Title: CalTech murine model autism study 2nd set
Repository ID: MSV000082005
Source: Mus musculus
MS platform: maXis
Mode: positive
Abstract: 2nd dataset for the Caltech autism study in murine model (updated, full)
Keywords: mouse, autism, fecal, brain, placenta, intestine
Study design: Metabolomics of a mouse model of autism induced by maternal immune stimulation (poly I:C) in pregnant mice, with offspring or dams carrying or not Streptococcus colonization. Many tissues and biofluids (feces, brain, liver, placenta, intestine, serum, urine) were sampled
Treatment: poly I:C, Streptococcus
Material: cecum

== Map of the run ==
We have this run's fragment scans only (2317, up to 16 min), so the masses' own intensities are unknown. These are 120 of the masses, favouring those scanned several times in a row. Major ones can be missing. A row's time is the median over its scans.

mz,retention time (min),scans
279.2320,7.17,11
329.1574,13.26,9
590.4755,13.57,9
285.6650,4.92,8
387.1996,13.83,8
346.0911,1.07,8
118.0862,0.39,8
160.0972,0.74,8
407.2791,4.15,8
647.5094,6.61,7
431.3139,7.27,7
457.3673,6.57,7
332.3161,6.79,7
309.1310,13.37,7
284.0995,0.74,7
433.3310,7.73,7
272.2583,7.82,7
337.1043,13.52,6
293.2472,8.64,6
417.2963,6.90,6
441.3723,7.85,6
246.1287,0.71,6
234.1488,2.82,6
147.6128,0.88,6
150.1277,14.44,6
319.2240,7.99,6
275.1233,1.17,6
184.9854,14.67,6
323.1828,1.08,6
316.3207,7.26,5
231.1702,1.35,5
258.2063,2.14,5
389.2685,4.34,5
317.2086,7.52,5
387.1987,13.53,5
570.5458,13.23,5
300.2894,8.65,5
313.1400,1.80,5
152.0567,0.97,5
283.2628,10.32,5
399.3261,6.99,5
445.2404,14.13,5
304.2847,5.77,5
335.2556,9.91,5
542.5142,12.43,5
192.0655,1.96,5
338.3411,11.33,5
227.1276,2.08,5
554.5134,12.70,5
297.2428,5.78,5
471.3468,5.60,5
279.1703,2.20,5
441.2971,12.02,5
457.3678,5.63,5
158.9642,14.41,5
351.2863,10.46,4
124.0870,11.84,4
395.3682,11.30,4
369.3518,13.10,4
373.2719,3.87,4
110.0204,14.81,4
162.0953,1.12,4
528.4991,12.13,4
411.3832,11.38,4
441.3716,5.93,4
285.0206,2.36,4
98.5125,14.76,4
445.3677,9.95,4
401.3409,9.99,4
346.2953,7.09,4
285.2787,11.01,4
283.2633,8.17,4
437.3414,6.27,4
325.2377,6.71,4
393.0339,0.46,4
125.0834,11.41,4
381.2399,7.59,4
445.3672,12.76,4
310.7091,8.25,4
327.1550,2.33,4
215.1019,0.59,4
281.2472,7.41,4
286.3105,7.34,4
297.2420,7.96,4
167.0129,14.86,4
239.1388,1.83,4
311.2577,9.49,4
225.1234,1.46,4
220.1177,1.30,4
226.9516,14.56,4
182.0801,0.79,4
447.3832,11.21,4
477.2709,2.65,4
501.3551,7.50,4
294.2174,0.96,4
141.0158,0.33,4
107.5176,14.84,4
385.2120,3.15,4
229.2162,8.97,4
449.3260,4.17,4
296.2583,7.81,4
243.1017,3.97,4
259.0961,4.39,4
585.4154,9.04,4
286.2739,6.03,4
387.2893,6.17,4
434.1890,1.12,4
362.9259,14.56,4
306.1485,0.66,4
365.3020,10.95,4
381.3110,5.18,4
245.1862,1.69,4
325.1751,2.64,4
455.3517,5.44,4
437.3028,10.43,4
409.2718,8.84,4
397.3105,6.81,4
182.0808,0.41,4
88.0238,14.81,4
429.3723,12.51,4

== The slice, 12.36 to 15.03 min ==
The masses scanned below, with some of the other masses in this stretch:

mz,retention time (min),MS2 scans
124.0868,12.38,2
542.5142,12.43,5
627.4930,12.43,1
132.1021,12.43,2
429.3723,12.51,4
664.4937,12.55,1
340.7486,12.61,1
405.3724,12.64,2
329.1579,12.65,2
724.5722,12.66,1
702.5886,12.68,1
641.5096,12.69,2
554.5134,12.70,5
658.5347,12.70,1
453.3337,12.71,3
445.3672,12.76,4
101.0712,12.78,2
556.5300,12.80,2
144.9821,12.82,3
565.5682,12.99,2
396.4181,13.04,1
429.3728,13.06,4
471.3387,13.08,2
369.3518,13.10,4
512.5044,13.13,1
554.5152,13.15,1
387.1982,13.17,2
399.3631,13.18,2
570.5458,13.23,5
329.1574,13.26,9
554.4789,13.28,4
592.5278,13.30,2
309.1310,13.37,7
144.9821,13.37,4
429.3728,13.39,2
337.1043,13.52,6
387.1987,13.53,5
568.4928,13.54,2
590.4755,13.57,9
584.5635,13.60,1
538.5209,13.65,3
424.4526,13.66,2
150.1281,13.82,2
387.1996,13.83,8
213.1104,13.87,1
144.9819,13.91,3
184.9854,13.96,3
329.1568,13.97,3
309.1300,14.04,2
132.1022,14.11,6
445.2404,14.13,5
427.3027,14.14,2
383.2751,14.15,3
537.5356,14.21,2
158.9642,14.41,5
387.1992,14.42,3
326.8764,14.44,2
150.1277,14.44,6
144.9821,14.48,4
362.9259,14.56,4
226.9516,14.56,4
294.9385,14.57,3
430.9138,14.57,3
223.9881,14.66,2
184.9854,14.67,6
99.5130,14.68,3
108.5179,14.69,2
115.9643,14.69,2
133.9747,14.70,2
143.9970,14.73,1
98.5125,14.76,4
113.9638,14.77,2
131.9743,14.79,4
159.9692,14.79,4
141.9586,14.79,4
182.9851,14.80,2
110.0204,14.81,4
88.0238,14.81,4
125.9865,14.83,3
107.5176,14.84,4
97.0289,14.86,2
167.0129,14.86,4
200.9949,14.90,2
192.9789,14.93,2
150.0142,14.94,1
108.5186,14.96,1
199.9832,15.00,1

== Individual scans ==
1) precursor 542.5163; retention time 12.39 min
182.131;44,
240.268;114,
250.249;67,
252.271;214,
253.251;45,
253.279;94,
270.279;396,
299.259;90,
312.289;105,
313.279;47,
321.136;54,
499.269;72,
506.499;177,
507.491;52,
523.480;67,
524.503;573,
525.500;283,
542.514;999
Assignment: Likely formula C33H67NO4 ([M+H]+, ion C33H68NO4+). Estimated probability 0.85. Likely class: Sphingolipids.
Assigned peaks:
240.268 = C16H34N+
253.251 = C17H33O+
270.279 = C17H36NO+
299.259 = C18H35O3+
312.289 = C19H38NO2+
524.503 = C33H66NO3+ (loss of H2O)
542.514 = C33H68NO4+ (precursor)

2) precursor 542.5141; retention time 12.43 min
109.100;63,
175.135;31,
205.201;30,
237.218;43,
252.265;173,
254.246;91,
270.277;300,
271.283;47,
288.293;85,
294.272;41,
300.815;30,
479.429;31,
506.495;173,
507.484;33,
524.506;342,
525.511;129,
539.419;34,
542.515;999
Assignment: Likely formula C33H67NO4 ([M+H]+, ion C33H68NO4+). Estimated probability 0.94. Likely class: Sphingolipids.
Assigned peaks:
109.100 = C8H13+
254.246 = C16H32NO+
270.277 = C17H36NO+
506.495 = C33H64NO2+ (loss of 2 H2O)
524.506 = C33H66NO3+ (loss of H2O)
542.515 = C33H68NO4+ (precursor)

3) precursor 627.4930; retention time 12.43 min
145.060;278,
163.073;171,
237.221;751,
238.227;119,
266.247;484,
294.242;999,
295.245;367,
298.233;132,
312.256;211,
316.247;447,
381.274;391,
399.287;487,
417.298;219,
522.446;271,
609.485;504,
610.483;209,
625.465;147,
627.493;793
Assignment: Likely formula C35H66N2O7 ([M+H]+, ion C35H67N2O7+). Estimated probability 0.94. Likely class: Carboxylic acids and derivatives.
Candidates for C35H66N2O7 [M+H]+, with the chance of each:
0.08 NAGlySer 14:0/16:0, CCCCCCCCCCCCCC(=O)OC(CCCCCCCC)CCCCCCC(=O)NCC(=O)NC(CO)C(=O)O
0.04 CCCCCCCCCCCCCC(=O)OC(CCCCCCCCCCCCC)CC(=O)NCC(=O)NC(CO)C(=O)O (in silico)
0.04 CC(C)CCCCCCCCCCC(=O)OC(CCCCCCCCCCC(C)C)CC(=O)NCC(=O)NC(CO)C(=O)O (in silico)
0.84 something else
Assigned peaks:
145.060 = C5H9N2O3+
237.221 = C16H29O+
266.247 = C17H32NO+
294.242 = C18H32NO2+
312.256 = C21H32N2+•
316.247 = C17H34NO4+
381.274 = C21H37N2O4+
399.287 = C21H39N2O5+
417.298 = C21H41N2O6+
609.485 = C35H65N2O6+ (loss of H2O)
627.493 = C35H67N2O7+ (precursor)

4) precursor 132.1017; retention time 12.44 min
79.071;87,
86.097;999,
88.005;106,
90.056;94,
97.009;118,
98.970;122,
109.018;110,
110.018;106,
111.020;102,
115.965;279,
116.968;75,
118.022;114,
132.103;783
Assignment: Likely formula C6H13NO2 ([M+H]+, ion C6H14NO2+).

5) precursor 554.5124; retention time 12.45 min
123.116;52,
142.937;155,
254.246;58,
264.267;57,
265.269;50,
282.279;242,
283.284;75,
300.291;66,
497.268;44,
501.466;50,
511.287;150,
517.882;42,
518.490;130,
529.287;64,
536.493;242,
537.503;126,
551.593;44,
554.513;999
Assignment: The ion is C34H68NO4+. A better scan would help confirm this.

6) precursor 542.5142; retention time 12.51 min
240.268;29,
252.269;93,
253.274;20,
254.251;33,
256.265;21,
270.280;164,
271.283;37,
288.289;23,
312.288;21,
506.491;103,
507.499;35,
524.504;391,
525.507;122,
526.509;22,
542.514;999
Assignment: Likely formula C33H67NO4 ([M+H]+, ion C33H68NO4+). Estimated probability 0.99. Likely class: Sphingolipids.
Assigned peaks:
240.268 = C16H34N+
252.269 = C17H34N+
256.265 = C16H34NO+
270.280 = C17H36NO+
288.289 = C17H38NO2+
312.288 = C19H38NO2+
506.491 = C33H64NO2+ (loss of 2 H2O)
524.504 = C33H66NO3+ (loss of H2O)
542.514 = C33H68NO4+ (precursor)

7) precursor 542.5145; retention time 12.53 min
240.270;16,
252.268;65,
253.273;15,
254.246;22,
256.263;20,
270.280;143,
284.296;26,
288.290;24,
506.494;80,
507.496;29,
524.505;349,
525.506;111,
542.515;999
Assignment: Likely formula C33H67NO4 ([M+H]+, ion C33H68NO4+). Estimated probability 0.99. Likely class: Sphingolipids.
Assigned peaks:
240.270 = C16H34N+
252.268 = C17H34N+
256.263 = C16H34NO+
270.280 = C17H36NO+
284.296 = C18H38NO+
288.290 = C17H38NO2+
506.494 = C33H64NO2+ (loss of 2 H2O)
524.505 = C33H66NO3+ (loss of H2O)
542.515 = C33H68NO4+ (precursor)

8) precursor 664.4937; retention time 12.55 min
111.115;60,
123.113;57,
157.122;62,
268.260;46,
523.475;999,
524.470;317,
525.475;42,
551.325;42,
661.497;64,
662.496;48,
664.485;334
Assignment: PE 30:0, C35H70NO8P, [M+H]+; phosphatidylethanolamine by its class-specific fragments.
Assigned peaks:
157.122 = C9H17O2+
523.475 = C33H63O4+
524.470 = C32H62NO4+
664.485 = C35H71NO8P+ (precursor)

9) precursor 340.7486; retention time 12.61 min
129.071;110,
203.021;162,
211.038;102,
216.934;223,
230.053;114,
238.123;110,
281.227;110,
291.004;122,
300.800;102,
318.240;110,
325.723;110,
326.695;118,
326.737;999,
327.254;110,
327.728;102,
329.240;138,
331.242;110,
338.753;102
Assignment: By mass alone: 129.071 C10H9+.

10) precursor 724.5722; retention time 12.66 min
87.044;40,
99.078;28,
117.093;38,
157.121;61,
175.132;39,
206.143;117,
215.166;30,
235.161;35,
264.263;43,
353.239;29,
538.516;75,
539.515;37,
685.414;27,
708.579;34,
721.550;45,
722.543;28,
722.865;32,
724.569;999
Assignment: The ion is C40H79NNaO8+. Another ion of the same compound would help confirm this.

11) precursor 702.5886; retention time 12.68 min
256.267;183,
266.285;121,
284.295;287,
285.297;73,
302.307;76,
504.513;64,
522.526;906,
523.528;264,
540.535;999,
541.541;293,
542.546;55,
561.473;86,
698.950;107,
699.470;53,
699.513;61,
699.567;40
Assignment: Tentatively the lipid HexCer 34:0;O2 (C40H79NO8, [M+H]+). Estimated probability 0.61.
Assigned peaks:
266.285 = C18H36N+
284.295 = C18H38NO+
302.307 = C18H40NO2+
504.513 = C34H66NO+
522.526 = C34H68NO2+
540.535 = C34H70NO3+
561.473 = C32H65O7+

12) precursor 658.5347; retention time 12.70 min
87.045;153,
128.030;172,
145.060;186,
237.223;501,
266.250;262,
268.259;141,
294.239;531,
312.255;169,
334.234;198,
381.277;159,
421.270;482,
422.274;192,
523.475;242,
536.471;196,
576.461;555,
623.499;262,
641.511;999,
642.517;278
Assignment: Best ion formula, uncertain: C36H72N3O7+. Estimated probability 0.82.
Candidates for C36H68N2O7 [M+NH4]+, with the chance of each:
0.38 CC(C)CCCCCCCCCCCC(=O)OC(CCCCCCCCCCC(C)C)CC(=O)NCC(=O)NC(CO)C(=O)O
0.05 Topostin D (D640), CCCCCCCCCCCCCC(CC(=O)NCC(=O)NC(CO)C(=O)O)OC(=O)CCCCCCCCCCCC(C)C
0.57 something else
Assigned peaks:
87.045 = C4H7O2+
145.060 = C5H9N2O3+
237.223 = C16H29O+
266.250 = C17H32NO+
294.239 = C13H32N3O4+
334.234 = C15H32N3O5+
523.475 = C33H63O4+
536.471 = C33H62NO4+
623.499 = C36H67N2O6+ (loss of H2O + NH3)
641.511 = C36H69N2O7+ (loss of NH3)

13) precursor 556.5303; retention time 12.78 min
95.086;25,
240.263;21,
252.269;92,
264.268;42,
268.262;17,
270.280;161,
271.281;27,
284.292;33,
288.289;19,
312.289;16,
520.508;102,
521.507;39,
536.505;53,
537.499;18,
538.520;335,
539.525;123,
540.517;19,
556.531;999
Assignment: Likely formula C34H69NO4 ([M+H]+, ion C34H70NO4+). Estimated probability 0.96. Likely class: Sphingolipids.
Assigned peaks:
95.086 = C7H11+
252.269 = C17H34N+
264.268 = C18H34N+
268.262 = C17H34NO+
270.280 = C17H36NO+
288.289 = C17H38NO2+
312.289 = C19H38NO2+
520.508 = C34H66NO2+ (loss of 2 H2O)
538.520 = C34H68NO3+ (loss of H2O)
556.531 = C34H70NO4+ (precursor)

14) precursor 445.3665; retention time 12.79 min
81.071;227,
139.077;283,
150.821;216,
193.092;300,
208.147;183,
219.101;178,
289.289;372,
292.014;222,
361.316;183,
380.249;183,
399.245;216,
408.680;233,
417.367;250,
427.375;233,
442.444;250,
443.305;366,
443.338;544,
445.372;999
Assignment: By mass alone: 139.077 C8H11O2+, 81.071 C6H9+.

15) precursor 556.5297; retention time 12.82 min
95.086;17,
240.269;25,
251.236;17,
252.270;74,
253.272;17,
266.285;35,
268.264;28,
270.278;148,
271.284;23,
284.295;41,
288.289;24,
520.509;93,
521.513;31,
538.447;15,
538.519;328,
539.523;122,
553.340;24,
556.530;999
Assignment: Likely formula C34H69NO4 ([M+H]+, ion C34H70NO4+). Estimated probability 0.98. Likely class: Sphingolipids.
Assigned peaks:
95.086 = C7H11+
240.269 = C16H34N+
251.236 = C17H31O+
252.270 = C17H34N+
266.285 = C18H36N+
268.264 = C17H34NO+
270.278 = C17H36NO+
284.295 = C18H38NO+
288.289 = C17H38NO2+
520.509 = C34H66NO2+ (loss of 2 H2O)
538.519 = C34H68NO3+ (loss of H2O)
556.530 = C34H70NO4+ (precursor)

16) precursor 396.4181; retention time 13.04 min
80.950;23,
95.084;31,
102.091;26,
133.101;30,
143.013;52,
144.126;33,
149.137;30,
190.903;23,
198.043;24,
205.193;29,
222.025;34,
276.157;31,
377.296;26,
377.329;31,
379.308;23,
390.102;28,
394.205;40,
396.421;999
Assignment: Best ion formula, uncertain: C26H54NO+. A better scan would help confirm this.

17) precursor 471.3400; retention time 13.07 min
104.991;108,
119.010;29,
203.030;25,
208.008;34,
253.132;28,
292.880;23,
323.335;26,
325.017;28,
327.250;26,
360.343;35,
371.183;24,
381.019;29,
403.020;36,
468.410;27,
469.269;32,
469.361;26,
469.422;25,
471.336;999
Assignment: No annotation.

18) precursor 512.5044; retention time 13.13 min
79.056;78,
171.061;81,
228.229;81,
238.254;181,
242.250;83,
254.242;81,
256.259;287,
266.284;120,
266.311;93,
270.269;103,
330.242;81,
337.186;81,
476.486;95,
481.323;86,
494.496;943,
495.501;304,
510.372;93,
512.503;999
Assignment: Tentatively the lipid Cer 32:0;O2 (C32H65NO3, [M+H]+). Estimated probability 0.58.
Assigned peaks:
238.254 = C16H32N+
266.284 = C18H36N+
476.486 = C32H62NO+ (loss of 2 H2O)
494.496 = C32H64NO2+ (loss of H2O)
512.503 = C32H66NO3+ (precursor)

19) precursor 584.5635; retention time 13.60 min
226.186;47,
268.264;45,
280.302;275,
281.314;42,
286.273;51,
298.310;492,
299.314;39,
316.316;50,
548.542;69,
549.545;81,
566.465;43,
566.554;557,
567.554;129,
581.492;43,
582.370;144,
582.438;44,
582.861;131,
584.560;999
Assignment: Likely formula C36H73NO4 ([M+H]+, ion C36H74NO4+). Estimated probability 0.92. Likely class: Sphingolipids.
Assigned peaks:
268.264 = C17H34NO+
280.302 = C19H38N+
286.273 = C17H36NO2+
298.310 = C19H40NO+
548.542 = C36H70NO2+ (loss of 2 H2O)
566.554 = C36H72NO3+ (loss of H2O)
584.560 = C36H74NO4+ (precursor)

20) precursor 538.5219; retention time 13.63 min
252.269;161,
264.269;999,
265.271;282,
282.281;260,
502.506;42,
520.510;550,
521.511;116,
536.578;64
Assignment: Level 3: Cer 18:1;O2/16:0 | C34H67NO3 | [M+H]+.
Assigned peaks:
252.269 = C17H34N+
264.269 = C18H34N+
520.510 = C34H66NO2+ (loss of H2O)

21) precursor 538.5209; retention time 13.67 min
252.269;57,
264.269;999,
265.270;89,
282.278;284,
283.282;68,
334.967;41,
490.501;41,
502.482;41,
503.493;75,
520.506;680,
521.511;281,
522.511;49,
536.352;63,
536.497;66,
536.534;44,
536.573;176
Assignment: The fragments point to ceramide: Cer 18:1;O2/16:0, C34H67NO3, [M+H]+.
Assigned peaks:
252.269 = C17H34N+
264.269 = C18H34N+
282.278 = C18H36NO+
490.501 = C33H64NO+ (loss of CH4O2)
520.506 = C34H66NO2+ (loss of H2O)

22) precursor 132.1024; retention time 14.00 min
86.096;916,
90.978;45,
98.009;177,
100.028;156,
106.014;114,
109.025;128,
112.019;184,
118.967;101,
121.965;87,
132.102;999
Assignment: Likely formula C6H13NO2 ([M+H]+, ion C6H14NO2+). Estimated probability 0.99. Likely class: Carboxylic acids and derivatives.
Candidates for C6H13NO2 [M+H]+, with the chance of each:
0.18 Isoleucine, CCC(C)C(N)C(=O)O
0.05 Leucine, CC(C)CC(N)C(=O)O
0.77 something else
Assigned peaks:
86.096 = C5H12N+ (loss of CH2O2)
132.102 = C6H14NO2+ (precursor)

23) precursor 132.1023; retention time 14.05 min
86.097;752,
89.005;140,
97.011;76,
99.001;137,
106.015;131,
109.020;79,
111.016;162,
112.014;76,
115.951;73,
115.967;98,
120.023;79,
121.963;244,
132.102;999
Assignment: Likely formula C6H13NO2 ([M+H]+, ion C6H14NO2+).

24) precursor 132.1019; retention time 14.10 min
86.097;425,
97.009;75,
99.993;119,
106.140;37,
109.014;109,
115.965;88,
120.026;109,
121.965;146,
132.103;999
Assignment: Likely formula C6H13NO2 ([M+H]+, ion C6H14NO2+).

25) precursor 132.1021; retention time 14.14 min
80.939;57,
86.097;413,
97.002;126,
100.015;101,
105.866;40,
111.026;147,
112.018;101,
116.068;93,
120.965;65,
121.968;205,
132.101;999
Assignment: Likely formula C6H13NO2 ([M+H]+, ion C6H14NO2+).

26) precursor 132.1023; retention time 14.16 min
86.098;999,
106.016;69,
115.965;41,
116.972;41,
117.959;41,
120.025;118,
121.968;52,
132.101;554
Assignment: The ion is C6H14NO2+. A better scan would help confirm this.

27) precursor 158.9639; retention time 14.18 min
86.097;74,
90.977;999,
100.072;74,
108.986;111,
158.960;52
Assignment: Likely salt cluster ion. Estimated probability 0.80.

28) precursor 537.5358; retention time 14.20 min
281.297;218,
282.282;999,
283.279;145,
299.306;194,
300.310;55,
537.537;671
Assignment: Best ion formula, uncertain: C34H69N2O2+. A better scan would help confirm this.

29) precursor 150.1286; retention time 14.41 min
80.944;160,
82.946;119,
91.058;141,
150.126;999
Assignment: The ion is C10H16N+.

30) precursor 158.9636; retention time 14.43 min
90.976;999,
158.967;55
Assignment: Likely salt cluster ion. A better scan would help confirm this. Estimated probability 0.88.

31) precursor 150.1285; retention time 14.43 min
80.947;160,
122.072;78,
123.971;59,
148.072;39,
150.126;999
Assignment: The ion is C10H16N+. A better scan would help confirm this.

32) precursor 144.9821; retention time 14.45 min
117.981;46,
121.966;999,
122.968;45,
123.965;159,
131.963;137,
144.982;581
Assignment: Likely inorganic or metal-containing ion. Estimated probability 0.80.

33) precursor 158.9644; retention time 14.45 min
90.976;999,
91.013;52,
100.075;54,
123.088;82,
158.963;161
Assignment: Likely salt cluster ion. A better scan would help confirm this. Estimated probability 0.93.

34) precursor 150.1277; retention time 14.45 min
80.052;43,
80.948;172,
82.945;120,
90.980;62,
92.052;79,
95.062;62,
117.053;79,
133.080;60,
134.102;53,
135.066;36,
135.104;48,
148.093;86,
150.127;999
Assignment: Best ion formula, uncertain: C10H16N+.

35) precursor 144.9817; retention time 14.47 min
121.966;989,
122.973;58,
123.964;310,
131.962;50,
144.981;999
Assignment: Likely inorganic or metal-containing ion. Estimated probability 0.80.

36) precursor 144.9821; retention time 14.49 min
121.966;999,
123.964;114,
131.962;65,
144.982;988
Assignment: Likely inorganic or metal-containing ion. Estimated probability 0.80.

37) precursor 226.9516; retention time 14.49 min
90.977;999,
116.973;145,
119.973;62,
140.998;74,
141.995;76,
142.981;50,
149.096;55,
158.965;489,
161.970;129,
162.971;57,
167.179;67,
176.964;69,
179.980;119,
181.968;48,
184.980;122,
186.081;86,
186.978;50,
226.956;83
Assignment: Likely salt cluster ion. Estimated probability 0.80.

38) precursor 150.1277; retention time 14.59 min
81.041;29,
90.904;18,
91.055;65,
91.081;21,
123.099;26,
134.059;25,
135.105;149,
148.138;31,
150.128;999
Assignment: The ion is C10H16N+. Estimated probability 0.97.
Assigned peaks:
91.055 = C7H7+ (loss of C3H9N)
135.105 = C9H13N+•
150.128 = C10H16N+ (precursor)

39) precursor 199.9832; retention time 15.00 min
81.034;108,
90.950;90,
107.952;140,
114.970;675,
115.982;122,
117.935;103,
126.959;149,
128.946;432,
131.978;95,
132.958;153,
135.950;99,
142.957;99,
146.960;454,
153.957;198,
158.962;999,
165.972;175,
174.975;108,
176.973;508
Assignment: Likely inorganic or metal-containing ion. Estimated probability 0.80.

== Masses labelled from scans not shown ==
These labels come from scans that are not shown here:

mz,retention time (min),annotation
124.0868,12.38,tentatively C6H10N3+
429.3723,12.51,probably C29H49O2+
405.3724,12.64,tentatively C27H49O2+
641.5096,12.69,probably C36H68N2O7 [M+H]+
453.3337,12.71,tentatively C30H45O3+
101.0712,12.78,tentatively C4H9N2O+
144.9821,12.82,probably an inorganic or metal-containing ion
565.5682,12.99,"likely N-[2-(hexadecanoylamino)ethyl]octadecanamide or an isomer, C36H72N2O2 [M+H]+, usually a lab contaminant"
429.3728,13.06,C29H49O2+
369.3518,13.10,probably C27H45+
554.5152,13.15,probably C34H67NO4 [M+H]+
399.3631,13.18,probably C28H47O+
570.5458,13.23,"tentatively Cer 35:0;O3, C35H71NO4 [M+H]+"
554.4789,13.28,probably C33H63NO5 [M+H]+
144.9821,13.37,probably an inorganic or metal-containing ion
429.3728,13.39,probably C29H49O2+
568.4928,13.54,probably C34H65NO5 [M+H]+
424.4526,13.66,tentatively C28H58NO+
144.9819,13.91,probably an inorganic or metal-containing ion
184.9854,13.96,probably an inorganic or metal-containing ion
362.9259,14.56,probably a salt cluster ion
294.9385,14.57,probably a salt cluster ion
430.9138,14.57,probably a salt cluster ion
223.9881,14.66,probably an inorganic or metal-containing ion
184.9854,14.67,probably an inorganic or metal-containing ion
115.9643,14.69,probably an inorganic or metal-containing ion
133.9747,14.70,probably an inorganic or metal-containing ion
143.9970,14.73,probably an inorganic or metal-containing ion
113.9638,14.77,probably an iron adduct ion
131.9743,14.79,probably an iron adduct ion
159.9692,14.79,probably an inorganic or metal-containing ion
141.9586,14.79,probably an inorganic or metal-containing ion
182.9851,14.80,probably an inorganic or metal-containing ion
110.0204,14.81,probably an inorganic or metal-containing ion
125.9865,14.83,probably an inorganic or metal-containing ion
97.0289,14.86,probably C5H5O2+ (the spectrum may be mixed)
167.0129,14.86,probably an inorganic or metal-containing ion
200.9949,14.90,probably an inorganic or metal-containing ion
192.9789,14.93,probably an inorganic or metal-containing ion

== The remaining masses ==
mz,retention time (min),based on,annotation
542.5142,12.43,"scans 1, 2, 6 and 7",probably C33H67NO4 [M+H]+
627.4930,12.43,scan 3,probably C35H66N2O7 [M+H]+
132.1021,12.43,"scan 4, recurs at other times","probably C6H13NO2 [M+H]+ (perhaps background, or a peak's tail)"
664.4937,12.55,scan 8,"PE 30:0, C35H70NO8P [M+H]+"
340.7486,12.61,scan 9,no label
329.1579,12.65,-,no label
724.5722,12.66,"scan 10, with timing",probably [M+Na]+ of the molecule that gives 702.5886 (tentatively HexCer 34:0;O2)
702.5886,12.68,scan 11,"tentatively HexCer 34:0;O2, C40H79NO8 [M+H]+"
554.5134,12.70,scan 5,probably C34H68NO4+
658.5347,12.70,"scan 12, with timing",probably [M+NH4]+ of the molecule that gives 641.5096 (C36H68N2O7)
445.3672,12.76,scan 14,no label
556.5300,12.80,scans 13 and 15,probably C34H69NO4 [M+H]+
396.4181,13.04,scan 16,tentatively C26H54NO+
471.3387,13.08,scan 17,no label
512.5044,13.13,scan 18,"tentatively Cer 32:0;O2, C32H65NO3 [M+H]+"
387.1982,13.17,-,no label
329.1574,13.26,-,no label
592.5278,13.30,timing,probably [M+Na]+ of the molecule that gives 570.5458 (tentatively Cer 35:0;O3)
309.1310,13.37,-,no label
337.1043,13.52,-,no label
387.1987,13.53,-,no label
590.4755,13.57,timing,probably [M+Na]+ of the molecule that gives 568.4928 (C34H65NO5)
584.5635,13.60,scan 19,probably C36H73NO4 [M+H]+
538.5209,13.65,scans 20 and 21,"Cer 18:1;O2/16:0, C34H67NO3 [M+H]+"
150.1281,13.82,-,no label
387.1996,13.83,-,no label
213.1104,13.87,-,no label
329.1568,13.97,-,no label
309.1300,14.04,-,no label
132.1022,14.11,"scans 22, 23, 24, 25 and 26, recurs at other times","probably C6H13NO2 [M+H]+ (perhaps background, or a peak's tail)"
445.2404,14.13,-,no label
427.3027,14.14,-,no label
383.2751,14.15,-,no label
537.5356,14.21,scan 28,tentatively C34H69N2O2+
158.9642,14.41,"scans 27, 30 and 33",probably a salt cluster ion
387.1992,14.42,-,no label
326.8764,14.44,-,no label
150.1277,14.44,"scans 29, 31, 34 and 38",probably C10H16N+
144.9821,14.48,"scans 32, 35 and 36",probably an inorganic or metal-containing ion
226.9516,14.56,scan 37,probably a salt cluster ion
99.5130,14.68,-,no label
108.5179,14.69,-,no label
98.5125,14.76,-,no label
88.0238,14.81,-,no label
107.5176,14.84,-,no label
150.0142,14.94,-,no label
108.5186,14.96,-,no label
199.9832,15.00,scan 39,probably an inorganic or metal-containing ion

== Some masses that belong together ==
- At 12.68 min, 2 masses probably come from one molecule, tentatively HexCer 34:0;O2 (C40H79NO8): 702.5886 [M+H]+ and 724.5722 [M+Na]+.
- At 12.69 min, 2 masses probably come from one molecule, C36H68N2O7: 641.5096 [M+H]+ and 658.5347 [M+NH4]+.
- At 13.23 min, 2 masses probably come from one molecule, tentatively Cer 35:0;O3 (C35H71NO4): 570.5458 [M+H]+ and 592.5278 [M+Na]+.
- At 13.54 min, 2 masses probably come from one molecule, C34H65NO5: 568.4928 [M+H]+ and 590.4755 [M+Na]+.